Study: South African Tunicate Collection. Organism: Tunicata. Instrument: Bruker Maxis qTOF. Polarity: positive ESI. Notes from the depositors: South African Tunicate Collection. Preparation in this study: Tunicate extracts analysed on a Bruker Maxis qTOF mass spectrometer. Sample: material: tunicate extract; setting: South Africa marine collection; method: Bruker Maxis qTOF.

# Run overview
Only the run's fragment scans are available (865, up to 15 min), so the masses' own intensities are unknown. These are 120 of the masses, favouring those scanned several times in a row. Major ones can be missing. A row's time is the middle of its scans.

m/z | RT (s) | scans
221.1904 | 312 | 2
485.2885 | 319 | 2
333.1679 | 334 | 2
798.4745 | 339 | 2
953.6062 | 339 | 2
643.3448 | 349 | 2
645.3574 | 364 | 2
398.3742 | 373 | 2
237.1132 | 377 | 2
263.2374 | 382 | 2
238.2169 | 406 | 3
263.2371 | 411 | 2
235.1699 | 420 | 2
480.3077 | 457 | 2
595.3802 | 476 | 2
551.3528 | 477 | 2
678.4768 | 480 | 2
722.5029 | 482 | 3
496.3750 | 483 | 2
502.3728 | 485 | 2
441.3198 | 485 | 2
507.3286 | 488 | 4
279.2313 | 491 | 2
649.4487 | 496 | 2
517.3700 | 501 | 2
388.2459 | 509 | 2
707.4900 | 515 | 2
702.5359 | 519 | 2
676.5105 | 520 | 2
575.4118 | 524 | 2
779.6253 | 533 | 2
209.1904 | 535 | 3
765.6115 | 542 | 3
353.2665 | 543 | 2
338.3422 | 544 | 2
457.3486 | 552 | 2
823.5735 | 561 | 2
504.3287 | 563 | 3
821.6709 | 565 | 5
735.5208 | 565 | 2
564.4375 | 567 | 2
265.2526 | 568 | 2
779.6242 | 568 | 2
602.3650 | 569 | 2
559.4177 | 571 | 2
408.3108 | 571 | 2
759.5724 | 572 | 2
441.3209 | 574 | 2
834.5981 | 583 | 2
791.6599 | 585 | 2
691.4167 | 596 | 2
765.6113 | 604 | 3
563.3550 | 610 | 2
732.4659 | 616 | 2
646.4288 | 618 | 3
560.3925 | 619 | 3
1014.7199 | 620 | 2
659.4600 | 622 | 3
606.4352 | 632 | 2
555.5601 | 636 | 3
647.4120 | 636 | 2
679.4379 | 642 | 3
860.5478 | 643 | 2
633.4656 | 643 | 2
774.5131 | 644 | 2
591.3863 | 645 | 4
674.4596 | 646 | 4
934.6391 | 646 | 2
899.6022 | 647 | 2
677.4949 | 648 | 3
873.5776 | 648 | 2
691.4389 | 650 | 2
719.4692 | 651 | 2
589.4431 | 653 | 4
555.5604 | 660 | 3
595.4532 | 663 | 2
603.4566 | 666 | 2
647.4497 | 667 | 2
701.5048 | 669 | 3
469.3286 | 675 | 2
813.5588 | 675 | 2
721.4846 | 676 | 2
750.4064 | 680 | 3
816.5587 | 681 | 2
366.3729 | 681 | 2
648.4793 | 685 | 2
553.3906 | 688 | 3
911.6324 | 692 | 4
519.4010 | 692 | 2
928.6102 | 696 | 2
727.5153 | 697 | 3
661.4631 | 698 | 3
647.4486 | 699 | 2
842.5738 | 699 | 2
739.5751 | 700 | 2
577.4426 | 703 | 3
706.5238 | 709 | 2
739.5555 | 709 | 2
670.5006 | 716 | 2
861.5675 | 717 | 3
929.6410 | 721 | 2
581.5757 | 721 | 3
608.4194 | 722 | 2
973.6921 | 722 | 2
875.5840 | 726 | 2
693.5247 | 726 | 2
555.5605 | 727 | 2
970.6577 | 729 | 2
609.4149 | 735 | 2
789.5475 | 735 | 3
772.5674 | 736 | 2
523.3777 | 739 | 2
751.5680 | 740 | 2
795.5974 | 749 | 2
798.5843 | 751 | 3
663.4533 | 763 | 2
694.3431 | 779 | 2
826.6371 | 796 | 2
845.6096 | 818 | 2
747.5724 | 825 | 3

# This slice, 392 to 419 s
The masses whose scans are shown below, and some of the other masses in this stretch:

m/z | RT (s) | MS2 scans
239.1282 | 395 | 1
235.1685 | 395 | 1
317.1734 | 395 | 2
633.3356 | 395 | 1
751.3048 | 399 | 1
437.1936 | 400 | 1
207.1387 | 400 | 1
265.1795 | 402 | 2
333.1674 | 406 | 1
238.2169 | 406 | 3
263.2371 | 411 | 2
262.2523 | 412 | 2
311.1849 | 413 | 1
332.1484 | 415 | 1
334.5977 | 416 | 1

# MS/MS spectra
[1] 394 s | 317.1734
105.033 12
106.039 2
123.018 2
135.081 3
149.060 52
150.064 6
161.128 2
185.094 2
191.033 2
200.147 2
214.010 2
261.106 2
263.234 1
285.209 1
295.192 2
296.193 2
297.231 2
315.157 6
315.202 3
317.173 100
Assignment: Tentative composition C17H26NaO4+.
Annotated peaks: m/z 105.033 C7H5O+; m/z 135.081 C9H11O+ (C8H15NaO3 lost); m/z 149.060 C9H9O2+ (C8H17NaO2 lost); m/z 317.173 C17H26NaO4+ (precursor)

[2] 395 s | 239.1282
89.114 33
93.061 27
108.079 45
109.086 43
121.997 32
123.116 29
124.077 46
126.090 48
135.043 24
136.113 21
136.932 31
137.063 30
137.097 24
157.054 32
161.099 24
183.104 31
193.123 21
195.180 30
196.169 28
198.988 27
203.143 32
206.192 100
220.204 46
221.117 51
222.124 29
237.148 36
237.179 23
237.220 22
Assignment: Tentative composition C13H19O4+.

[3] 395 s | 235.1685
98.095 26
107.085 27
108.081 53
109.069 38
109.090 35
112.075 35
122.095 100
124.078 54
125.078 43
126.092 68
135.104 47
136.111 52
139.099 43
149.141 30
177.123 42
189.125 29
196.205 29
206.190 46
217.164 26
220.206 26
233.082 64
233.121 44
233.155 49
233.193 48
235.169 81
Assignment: Ion formula C15H23O2+; adduct and structure open. A better scan would help confirm this. Some main peaks are unassigned, so the spectrum may be mixed.

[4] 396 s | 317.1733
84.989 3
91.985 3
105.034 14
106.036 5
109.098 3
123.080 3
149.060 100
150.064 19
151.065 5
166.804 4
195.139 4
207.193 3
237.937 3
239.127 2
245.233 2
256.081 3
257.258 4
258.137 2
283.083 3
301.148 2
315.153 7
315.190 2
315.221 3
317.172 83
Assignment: Tentative composition C17H26NaO4+.
Annotated peaks: m/z 105.034 C7H5O+; m/z 149.060 C9H9O2+ (C8H17NaO2 lost); m/z 317.172 C17H26NaO4+ (precursor)

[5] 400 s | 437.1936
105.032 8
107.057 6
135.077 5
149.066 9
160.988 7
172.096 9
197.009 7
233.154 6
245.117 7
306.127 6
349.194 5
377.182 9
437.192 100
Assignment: Ion formula C24H30NaO6+; adduct and structure open. This ion alone may not settle the call.

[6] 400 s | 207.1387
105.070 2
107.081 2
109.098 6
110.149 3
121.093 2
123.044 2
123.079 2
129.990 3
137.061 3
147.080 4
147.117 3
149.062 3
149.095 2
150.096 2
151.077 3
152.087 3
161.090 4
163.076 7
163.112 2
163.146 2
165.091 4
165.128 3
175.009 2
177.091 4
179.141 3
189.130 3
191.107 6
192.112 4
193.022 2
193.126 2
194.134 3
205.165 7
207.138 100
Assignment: Tentative composition C13H19O2+.

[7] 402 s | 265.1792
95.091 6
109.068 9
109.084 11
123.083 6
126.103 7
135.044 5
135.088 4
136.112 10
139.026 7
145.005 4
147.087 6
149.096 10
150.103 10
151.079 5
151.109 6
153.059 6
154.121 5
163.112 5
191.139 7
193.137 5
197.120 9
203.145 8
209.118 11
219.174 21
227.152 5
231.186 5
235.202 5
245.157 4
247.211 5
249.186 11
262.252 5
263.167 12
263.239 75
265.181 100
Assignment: Tentative composition C16H25O3+.

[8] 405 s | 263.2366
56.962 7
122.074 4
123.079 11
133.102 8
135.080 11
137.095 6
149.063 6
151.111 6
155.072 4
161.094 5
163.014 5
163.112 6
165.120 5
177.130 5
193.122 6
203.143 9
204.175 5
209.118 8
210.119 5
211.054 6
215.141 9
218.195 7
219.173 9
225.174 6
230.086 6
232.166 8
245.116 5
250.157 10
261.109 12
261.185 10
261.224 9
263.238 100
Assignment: Tentative composition C18H31O+.

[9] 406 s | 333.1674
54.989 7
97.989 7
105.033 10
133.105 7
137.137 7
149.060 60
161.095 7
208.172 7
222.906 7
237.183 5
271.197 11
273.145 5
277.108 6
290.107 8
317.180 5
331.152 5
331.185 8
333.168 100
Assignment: Tentative composition C17H26NaO5+. A better scan would help confirm this.
Annotated peaks: m/z 105.033 C7H5O+; m/z 149.060 C9H9O2+ (C8H17NaO3 lost); m/z 273.145 C15H22NaO3+ (C2H4O2 lost); m/z 333.168 C17H26NaO5+ (precursor)

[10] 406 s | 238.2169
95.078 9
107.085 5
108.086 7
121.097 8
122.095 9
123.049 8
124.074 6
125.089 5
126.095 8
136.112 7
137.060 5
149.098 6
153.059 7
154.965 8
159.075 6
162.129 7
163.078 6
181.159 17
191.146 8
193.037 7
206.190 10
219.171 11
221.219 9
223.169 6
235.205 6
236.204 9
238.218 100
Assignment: Tentative composition C15H28NO+.

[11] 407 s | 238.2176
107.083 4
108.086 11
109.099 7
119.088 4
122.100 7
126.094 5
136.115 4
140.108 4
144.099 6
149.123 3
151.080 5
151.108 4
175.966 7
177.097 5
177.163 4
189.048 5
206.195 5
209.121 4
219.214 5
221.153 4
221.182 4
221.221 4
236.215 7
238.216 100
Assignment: Tentative composition C15H28NO+. A better scan would help confirm this.

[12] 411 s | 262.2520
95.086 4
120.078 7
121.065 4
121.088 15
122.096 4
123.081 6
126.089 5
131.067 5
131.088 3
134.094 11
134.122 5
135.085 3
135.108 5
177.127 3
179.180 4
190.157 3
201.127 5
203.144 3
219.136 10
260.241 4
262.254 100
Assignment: Tentative composition C18H32N+. A better scan would help confirm this.

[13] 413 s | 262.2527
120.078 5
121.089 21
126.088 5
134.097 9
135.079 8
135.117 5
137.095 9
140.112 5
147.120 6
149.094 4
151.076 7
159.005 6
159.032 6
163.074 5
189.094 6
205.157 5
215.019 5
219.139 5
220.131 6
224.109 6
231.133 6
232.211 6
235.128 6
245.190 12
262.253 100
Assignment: Tentative composition C18H32N+. A better scan would help confirm this.

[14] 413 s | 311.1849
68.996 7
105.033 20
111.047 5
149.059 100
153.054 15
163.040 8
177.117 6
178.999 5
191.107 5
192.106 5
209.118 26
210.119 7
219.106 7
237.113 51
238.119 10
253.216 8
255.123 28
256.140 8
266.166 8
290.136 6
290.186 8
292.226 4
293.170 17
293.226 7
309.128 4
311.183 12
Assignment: Tentative composition C17H27O5+. The call may need more than this one scan.
Annotated peaks: m/z 68.996 C3HO2+; m/z 105.033 C7H5O+; m/z 149.059 C9H9O2+ (C8H18O3 lost); m/z 153.054 C8H9O3+ (C9H18O2 lost); m/z 163.040 C9H7O3+; m/z 191.107 C12H15O2+ (C5H12O3 lost); m/z 209.118 C12H17O3+ (C5H10O2 lost); m/z 237.113 C13H17O4+ (C4H10O lost); m/z 255.123 C13H19O5+ (C4H8 lost); m/z 311.183 C17H27O5+ (precursor)

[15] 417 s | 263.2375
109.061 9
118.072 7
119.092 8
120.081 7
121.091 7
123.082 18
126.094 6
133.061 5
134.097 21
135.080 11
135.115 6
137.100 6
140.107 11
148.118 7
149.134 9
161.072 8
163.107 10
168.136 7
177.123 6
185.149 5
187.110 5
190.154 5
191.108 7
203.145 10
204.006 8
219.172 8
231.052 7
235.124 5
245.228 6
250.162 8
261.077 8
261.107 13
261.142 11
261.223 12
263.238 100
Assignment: Precursor loses H2O to 245.228. Small ions: 149.134 C11H17+, 123.082 C8H11O+.

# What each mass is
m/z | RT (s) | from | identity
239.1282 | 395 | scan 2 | tentatively C13H19O4+
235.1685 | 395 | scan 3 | probably C15H23O2+ (the spectrum may be mixed)
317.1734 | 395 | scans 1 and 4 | tentatively C17H26NaO4+
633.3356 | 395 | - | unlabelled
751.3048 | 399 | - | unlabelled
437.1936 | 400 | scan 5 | probably C24H30NaO6+
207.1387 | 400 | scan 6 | tentatively C13H19O2+
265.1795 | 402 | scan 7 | tentatively C16H25O3+
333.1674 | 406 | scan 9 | tentatively C17H26NaO5+
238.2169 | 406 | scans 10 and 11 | tentatively C15H28NO+
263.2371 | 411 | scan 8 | tentatively C18H31O+
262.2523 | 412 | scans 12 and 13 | tentatively C18H32N+
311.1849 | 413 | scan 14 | tentatively C17H27O5+
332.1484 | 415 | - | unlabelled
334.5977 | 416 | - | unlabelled